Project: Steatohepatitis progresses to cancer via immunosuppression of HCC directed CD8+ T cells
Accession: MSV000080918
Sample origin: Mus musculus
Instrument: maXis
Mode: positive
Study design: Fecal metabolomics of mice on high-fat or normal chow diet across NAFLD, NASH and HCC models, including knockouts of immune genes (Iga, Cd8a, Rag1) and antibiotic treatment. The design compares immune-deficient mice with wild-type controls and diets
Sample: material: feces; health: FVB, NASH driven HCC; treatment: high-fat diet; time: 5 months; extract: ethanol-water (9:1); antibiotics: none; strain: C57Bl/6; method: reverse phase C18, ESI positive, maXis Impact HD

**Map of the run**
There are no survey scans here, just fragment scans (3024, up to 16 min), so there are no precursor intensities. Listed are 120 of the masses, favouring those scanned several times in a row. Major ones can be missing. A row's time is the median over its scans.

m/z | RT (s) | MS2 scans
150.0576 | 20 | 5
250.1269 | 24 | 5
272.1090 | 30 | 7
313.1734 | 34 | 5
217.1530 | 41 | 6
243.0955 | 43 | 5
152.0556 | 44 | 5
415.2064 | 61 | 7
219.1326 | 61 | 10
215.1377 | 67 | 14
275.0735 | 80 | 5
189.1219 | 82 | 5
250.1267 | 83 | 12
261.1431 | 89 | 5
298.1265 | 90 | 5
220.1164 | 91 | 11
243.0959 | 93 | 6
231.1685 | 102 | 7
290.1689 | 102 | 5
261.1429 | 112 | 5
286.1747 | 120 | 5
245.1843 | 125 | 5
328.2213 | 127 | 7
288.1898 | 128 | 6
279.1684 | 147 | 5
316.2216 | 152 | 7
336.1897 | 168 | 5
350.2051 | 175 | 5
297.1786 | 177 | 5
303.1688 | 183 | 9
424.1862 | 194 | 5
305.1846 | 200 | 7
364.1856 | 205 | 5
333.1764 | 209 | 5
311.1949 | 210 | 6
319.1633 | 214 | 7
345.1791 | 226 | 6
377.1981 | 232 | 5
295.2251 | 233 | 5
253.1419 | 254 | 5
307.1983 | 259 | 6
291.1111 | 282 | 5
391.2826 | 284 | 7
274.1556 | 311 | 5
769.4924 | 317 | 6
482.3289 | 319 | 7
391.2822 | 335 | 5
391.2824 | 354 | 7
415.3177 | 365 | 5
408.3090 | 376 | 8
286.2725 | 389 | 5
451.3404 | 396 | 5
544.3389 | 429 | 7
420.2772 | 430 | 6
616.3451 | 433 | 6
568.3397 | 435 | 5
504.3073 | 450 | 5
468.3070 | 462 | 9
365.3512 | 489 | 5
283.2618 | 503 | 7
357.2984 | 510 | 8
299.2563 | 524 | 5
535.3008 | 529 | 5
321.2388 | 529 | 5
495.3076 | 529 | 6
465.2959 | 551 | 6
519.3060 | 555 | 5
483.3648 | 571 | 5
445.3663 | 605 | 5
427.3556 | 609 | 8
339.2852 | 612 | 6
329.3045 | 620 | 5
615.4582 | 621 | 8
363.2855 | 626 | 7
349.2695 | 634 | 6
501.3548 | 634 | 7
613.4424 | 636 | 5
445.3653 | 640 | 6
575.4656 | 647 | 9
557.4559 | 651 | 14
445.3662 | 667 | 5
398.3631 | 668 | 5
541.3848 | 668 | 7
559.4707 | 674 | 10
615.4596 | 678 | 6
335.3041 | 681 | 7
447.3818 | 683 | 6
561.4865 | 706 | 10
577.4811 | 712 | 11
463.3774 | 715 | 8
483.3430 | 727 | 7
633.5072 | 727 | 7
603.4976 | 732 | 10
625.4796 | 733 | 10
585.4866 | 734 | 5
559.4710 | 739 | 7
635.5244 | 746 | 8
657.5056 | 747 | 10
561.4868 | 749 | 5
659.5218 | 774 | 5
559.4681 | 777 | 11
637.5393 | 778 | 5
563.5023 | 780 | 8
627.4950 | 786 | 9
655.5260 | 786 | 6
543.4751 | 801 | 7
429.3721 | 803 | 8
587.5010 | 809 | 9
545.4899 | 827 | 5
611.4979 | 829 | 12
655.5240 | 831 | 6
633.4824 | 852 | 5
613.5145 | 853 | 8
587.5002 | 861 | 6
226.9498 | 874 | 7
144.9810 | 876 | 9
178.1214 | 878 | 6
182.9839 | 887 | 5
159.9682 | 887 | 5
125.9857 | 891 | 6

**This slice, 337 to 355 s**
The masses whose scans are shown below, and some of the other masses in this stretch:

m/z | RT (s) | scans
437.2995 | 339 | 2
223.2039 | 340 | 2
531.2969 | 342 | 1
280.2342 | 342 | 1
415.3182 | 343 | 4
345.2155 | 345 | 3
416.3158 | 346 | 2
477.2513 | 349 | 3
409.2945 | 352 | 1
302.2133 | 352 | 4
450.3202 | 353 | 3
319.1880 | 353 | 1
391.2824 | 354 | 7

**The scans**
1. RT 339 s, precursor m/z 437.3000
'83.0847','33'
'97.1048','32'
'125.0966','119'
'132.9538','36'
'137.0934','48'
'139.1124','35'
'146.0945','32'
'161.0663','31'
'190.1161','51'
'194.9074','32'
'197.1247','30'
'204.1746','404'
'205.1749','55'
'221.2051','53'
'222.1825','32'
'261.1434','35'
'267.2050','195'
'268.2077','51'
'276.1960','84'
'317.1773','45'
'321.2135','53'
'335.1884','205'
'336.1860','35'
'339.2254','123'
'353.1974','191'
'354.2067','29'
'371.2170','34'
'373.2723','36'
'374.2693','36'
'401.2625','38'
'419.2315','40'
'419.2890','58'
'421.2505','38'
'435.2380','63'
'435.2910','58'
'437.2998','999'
Ion formula C24H41N2O5+; adduct and structure open. This scan alone may not settle the call. Confidence 0.91.
Annotated peaks:
83.0847: C6H11+
125.0966: C8H13O+
139.1124: C9H15O+
146.0945: C10H12N+
204.1746: C14H22N+
222.1825: C14H24NO+
261.1434: C11H21N2O5+
267.2050: C15H27N2O2+
276.1960: C17H26NO2+
321.2135: C18H29N2O3+
339.2254: C18H31N2O4+ (loss of C6H10O)
374.2693: C23H36NO3+ (loss of CH5NO2)
419.2890: C24H39N2O4+ (loss of H2O)
437.2998: C24H41N2O5+ precursor

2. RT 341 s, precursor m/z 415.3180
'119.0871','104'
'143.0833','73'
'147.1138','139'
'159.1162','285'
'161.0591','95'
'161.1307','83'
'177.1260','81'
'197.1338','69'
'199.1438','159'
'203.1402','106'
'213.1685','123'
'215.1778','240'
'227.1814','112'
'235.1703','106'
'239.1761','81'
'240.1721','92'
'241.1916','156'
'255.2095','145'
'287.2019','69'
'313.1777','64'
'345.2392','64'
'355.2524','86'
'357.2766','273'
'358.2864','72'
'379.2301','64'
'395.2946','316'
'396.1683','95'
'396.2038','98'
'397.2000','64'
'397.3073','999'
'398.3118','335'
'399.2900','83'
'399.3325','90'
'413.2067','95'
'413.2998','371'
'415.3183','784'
Ion formula C27H43O3+; adduct and structure open. Confidence 0.96. Class: Steroids and steroid derivatives.
Annotated peaks:
159.1162: C12H15+
161.0591: C10H9O2+
161.1307: C12H17+
177.1260: C12H17O+
215.1778: C16H23+
235.1703: C15H23O2+
255.2095: C19H27+
287.2019: C19H27O2+
345.2392: C22H33O3+ (loss of C5H10)
357.2766: C24H37O2+ (loss of C3H6O)
397.3073: C27H41O2+ (loss of H2O)
399.2900: C26H39O3+ (loss of CH4)
415.3183: C27H43O3+ precursor

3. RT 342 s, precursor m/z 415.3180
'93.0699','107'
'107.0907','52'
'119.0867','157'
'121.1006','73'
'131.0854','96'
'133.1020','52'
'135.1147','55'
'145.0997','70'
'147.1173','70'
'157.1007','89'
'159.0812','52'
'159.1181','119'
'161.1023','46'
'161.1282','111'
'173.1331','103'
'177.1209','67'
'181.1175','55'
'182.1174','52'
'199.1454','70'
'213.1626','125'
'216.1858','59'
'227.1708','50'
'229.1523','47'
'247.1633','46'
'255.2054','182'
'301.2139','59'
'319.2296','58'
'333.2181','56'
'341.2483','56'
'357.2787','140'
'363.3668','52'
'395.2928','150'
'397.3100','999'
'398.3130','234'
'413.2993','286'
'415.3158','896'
Ion formula C27H43O3+; adduct and structure open. Confidence 0.92. Class: Steroids and steroid derivatives.
Annotated peaks:
93.0699: C7H9+
121.1006: C9H13+
131.0854: C10H11+
133.1020: C10H13+
145.0997: C11H13+
147.1173: C11H15+
157.1007: C12H13+
159.0812: C11H11O+
173.1331: C13H17+
199.1454: C15H19+
213.1626: C16H21+
301.2139: C20H29O2+
341.2483: C23H33O2+ (loss of C4H10O)
357.2787: C24H37O2+ (loss of C3H6O)
397.3100: C27H41O2+ (loss of H2O)
415.3158: C27H43O3+ precursor

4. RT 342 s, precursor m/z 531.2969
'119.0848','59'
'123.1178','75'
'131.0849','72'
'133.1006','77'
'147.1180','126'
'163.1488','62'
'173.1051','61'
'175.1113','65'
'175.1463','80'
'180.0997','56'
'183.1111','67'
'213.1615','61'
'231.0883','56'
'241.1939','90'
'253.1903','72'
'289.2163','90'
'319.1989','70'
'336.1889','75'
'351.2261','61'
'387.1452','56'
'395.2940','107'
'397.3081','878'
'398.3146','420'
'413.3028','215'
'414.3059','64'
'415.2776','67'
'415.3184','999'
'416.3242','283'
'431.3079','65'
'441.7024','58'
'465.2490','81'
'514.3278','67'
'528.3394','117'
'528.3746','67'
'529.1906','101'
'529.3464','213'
Ion formula C27H47O8S+; adduct and structure open. This scan alone may not settle the call. Much of the strong signal is not assigned to this ion.

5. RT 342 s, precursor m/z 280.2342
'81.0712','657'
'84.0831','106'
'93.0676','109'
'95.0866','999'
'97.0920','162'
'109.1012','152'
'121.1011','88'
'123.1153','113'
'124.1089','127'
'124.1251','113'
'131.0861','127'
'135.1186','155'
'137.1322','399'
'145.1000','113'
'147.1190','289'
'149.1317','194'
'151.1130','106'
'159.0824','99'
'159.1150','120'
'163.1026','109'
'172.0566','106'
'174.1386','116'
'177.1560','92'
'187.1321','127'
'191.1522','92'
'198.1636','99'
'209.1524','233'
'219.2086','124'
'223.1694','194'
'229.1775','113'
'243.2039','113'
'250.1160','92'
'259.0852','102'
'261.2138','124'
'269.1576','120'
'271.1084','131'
Tentative composition C18H31O2+. What was isolated is the M+1 isotope of that ion.

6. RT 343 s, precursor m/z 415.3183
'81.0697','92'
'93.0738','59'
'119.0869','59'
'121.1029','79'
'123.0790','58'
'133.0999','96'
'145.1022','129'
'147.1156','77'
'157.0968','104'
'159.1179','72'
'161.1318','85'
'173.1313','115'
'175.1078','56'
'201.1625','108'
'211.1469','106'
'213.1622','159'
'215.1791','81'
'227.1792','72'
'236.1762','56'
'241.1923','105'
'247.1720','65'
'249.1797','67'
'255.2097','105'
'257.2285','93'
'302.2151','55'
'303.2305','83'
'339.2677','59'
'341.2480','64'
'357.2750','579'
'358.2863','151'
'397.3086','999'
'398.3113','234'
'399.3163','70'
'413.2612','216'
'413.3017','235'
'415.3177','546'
Ion formula C27H43O3+; adduct and structure open. Confidence 1.00.
Annotated peaks:
81.0697: C6H9+
123.0790: C8H11O+
133.0999: C10H13+
147.1156: C11H15+
161.1318: C12H17+
173.1313: C13H17+
201.1625: C15H21+
211.1469: C16H19+
213.1622: C16H21+
215.1791: C16H23+
227.1792: C17H23+
241.1923: C18H25+
255.2097: C19H27+
303.2305: C20H31O2+
339.2677: C24H35O+ (loss of C3H8O2)
341.2480: C23H33O2+ (loss of C4H10O)
357.2750: C24H37O2+ (loss of C3H6O)
397.3086: C27H41O2+ (loss of H2O)
415.3177: C27H43O3+ precursor

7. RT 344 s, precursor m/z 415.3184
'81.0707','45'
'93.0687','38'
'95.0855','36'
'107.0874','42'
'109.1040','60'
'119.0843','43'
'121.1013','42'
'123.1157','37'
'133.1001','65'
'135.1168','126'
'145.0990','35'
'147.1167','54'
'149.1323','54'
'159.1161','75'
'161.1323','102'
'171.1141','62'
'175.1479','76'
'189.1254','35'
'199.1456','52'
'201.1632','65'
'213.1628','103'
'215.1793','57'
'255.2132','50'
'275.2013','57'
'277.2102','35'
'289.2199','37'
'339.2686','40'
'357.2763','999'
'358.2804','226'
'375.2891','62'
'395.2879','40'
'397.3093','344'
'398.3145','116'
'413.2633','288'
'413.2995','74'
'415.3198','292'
Ion formula C27H43O3+; adduct and structure open. Confidence 1.00. Class: Steroids and steroid derivatives.
Annotated peaks:
81.0707: C6H9+
119.0843: C9H11+
121.1013: C9H13+
133.1001: C10H13+
135.1168: C10H15+
147.1167: C11H15+
149.1323: C11H17+
159.1161: C12H15+
161.1323: C12H17+
175.1479: C13H19+
199.1456: C15H19+
201.1632: C15H21+
213.1628: C16H21+
215.1793: C16H23+
275.2013: C18H27O2+
339.2686: C24H35O+ (loss of C3H8O2)
357.2763: C24H37O2+ (loss of C3H6O)
375.2891: C24H39O3+ (loss of C3H4)
397.3093: C27H41O2+ (loss of H2O)
415.3198: C27H43O3+ precursor

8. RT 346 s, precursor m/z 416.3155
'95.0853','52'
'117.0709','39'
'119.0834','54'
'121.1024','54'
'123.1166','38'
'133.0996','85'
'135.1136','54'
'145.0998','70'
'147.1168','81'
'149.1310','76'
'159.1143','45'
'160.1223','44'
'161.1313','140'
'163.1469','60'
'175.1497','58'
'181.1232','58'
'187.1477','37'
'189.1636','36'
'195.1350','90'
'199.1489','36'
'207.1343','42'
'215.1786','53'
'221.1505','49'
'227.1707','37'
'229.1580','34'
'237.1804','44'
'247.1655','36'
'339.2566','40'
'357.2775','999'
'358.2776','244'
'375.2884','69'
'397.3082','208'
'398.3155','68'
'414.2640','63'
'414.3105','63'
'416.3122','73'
Ion formula C26H42NO3+; adduct and structure open. This scan alone may not settle the call. Confidence 0.94.
Annotated peaks:
95.0853: C7H11+
133.0996: C10H13+
145.0998: C11H13+
147.1168: C11H15+
149.1310: C11H17+
161.1313: C12H17+
163.1469: C12H19+
181.1232: C11H17O2+
215.1786: C16H23+
357.2775: C24H37O2+ (loss of C2H5NO)
375.2884: C24H39O3+ (loss of C2H3N)
416.3122: C26H42NO3+ precursor

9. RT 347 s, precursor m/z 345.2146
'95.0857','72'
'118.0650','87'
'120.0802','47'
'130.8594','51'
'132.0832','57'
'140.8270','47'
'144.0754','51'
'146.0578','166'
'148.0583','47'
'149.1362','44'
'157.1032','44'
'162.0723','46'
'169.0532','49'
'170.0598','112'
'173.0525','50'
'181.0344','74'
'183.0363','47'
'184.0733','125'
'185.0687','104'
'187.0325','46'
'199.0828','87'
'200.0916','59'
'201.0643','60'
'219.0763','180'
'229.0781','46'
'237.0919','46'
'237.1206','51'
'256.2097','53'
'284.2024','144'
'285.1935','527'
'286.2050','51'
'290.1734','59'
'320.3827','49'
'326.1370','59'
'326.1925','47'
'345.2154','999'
Likely formula C20H28N2O3 ([M+H]+, ion C20H29N2O3+). This scan alone may not settle the call. Confidence 0.75.
Annotated peaks:
95.0857: C7H11+
118.0650: C8H8N+
120.0802: C8H10N+
170.0598: C11H8NO+
185.0687: C11H9N2O+
201.0643: C11H9N2O2+
219.0763: C11H11N2O3+
237.1206: C12H17N2O3+
284.2024: C19H26NO+ (loss of CH3NO2)
285.1935: C18H25N2O+ (loss of C2H4O2)
290.1734: C17H24NO3+ (loss of C3H5N)
345.2154: C20H29N2O3+ precursor

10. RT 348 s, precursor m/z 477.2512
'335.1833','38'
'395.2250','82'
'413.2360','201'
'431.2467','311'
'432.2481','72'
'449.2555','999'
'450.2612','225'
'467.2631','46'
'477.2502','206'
Losses from the precursor: CO to 449.2555, CH2O2 to 431.2467, CH2O2 + H2O to 413.2360.

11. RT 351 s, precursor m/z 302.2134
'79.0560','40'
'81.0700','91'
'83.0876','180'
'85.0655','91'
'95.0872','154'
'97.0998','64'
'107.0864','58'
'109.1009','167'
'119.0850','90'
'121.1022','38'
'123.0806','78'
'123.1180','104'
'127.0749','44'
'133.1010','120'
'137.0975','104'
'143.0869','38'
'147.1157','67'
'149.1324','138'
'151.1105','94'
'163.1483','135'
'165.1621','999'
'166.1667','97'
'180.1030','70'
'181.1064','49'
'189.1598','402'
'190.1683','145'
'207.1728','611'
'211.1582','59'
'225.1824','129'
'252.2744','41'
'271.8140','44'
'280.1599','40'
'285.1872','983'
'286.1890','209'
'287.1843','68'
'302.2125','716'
Ion formula C16H32NO2S+; adduct and structure open. Confidence 0.97.
Annotated peaks:
81.0700: C6H9+
85.0655: C5H9O+
97.0998: C7H13+
107.0864: C8H11+
109.1009: C8H13+
119.0850: C9H11+
123.0806: C8H11O+
127.0749: C7H11O2+
133.1010: C10H13+
147.1157: C11H15+
149.1324: C11H17+
151.1105: C10H15O+
163.1483: C12H19+
165.1621: C12H21+
180.1030: C7H18NO2S+
207.1728: C14H23O+
225.1824: C14H25O2+ (loss of C2H7NS)
285.1872: C16H29O2S+ (loss of NH3)
302.2125: C16H32NO2S+ precursor

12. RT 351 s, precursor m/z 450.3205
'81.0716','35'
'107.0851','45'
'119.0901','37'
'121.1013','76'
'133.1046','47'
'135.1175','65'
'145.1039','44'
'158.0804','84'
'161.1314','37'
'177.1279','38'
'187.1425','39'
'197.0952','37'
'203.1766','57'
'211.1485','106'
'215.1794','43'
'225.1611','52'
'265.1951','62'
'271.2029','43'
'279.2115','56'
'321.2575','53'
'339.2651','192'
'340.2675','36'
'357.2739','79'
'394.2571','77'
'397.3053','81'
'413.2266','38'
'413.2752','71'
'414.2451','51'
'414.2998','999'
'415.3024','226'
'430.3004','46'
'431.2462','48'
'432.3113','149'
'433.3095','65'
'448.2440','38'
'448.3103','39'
[M+H]+ of C26H43NO5: glycodeoxycholic acid, CC(CCC(=O)NCC(=O)O)C1CCC2C3CCC4CC(O)CCC4(C)C3CC(O)C12C, or an isomer much like it. Confidence 0.93.
Annotated peaks:
107.0851: C8H11+
121.1013: C9H13+
135.1175: C10H15+
158.0804: C7H12NO3+
211.1485: C16H19+
215.1794: C16H23+
225.1611: C17H21+
271.2029: C19H27O+
321.2575: C24H33+
339.2651: C24H35O+
394.2571: C22H36NO5+ (loss of C4H8)
414.2998: C26H40NO3+ (loss of 2 H2O)
432.3113: C26H42NO4+ (loss of H2O)
Possible structures for C26H43NO5 [M+H]+ (probability):
glycodeoxycholic acid, CC(CCC(=O)NCC(=O)O)C1CCC2C3CCC4CC(O)CCC4(C)C3CC(O)C12C (44%)
Glycoursodeoxycholic acid, CC(CCC(=O)NCC(=O)O)C1CCC2C3C(O)CC4CC(O)CCC4(C)C3CCC12C (8%)
none of these (48%)

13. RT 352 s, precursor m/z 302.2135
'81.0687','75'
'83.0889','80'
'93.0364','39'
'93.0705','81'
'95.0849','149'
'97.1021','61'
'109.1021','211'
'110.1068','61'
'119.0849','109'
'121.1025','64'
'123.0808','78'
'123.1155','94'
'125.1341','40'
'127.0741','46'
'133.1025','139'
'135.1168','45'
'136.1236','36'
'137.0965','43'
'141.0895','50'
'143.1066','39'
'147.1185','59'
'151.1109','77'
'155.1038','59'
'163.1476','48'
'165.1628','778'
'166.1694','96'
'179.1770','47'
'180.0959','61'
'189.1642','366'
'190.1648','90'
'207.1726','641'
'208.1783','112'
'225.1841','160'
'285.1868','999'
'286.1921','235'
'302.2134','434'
Ion formula C16H32NO2S+; adduct and structure open. Confidence 0.97.
Annotated peaks:
81.0687: C6H9+
93.0705: C7H9+
95.0849: C7H11+
97.1021: C7H13+
109.1021: C8H13+
119.0849: C9H11+
123.0808: C8H11O+
123.1155: C9H15+
127.0741: C7H11O2+
135.1168: C10H15+
137.0965: C9H13O+
141.0895: C8H13O2+
147.1185: C8H19S+
151.1109: C10H15O+
163.1476: C12H19+
165.1628: C12H21+
179.1770: C13H23+
189.1642: C14H21+
207.1726: C14H23O+
225.1841: C14H25O2+ (loss of C2H7NS)
285.1868: C16H29O2S+ (loss of NH3)
302.2134: C16H32NO2S+ precursor

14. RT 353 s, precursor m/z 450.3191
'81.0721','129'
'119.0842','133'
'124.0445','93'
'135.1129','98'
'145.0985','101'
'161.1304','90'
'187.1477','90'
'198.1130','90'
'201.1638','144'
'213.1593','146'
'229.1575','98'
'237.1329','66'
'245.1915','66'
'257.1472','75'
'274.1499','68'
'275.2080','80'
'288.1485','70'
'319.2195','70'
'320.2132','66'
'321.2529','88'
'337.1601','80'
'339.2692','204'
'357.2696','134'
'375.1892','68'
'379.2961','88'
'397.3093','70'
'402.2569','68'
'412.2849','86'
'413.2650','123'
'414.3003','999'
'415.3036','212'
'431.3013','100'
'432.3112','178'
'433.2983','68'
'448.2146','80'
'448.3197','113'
[M+H]+ of C26H43NO5; a weak lead is glycodeoxycholic acid, CC(CCC(=O)NCC(=O)O)C1CCC2C3CCC4CC(O)CCC4(C)C3CC(O)C12C or something close to it. Confidence 0.55. Class: Steroids and steroid derivatives.
Annotated peaks:
119.0842: C9H11+
161.1304: C12H17+
187.1477: C14H19+
198.1130: C10H16NO3+
201.1638: C15H21+
229.1575: C16H21O+
339.2692: C24H35O+
414.3003: C26H40NO3+ (loss of 2 H2O)
432.3112: C26H42NO4+ (loss of H2O)
Possible structures for C26H43NO5 [M+H]+ (probability):
glycodeoxycholic acid, CC(CCC(=O)NCC(=O)O)C1CCC2C3CCC4CC(O)CCC4(C)C3CC(O)C12C (47%)
none of these (53%)

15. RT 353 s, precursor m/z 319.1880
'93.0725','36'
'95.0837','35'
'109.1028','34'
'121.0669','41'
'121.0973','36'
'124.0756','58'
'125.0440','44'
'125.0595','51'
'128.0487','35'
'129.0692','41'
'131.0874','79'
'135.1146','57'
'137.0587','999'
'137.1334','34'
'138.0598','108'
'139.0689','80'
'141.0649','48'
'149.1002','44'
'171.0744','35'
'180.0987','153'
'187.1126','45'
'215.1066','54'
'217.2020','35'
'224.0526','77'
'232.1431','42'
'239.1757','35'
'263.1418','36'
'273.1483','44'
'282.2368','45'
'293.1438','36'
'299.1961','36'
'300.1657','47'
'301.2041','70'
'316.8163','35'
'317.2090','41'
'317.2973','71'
Tentative composition C19H27O4+. This scan alone may not settle the call. Confidence 0.68.
Annotated peaks:
125.0595: C7H9O2+
129.0692: C10H9+
137.0587: C8H9O2+
187.1126: C13H15O+
215.1066: C14H15O2+
273.1483: C17H21O3+ (loss of C2H6O)

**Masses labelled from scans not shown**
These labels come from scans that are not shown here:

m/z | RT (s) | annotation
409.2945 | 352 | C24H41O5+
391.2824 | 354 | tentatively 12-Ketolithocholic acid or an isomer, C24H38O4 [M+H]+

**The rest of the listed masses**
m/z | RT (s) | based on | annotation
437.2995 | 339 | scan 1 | probably C24H41N2O5+
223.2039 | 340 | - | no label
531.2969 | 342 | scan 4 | probably C27H47O8S+ (the spectrum may be mixed)
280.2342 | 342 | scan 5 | perhaps an isotope peak of C18H31O2+
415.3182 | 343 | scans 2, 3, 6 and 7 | C27H43O3+
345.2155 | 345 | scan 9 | probably C20H28N2O3 [M+H]+
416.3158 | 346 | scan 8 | probably C26H42NO3+
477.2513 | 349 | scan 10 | no label
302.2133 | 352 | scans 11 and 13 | C16H32NO2S+
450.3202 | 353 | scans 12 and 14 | glycodeoxycholic acid or an isomer, C26H43NO5 [M+H]+
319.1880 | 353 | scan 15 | tentatively C19H27O4+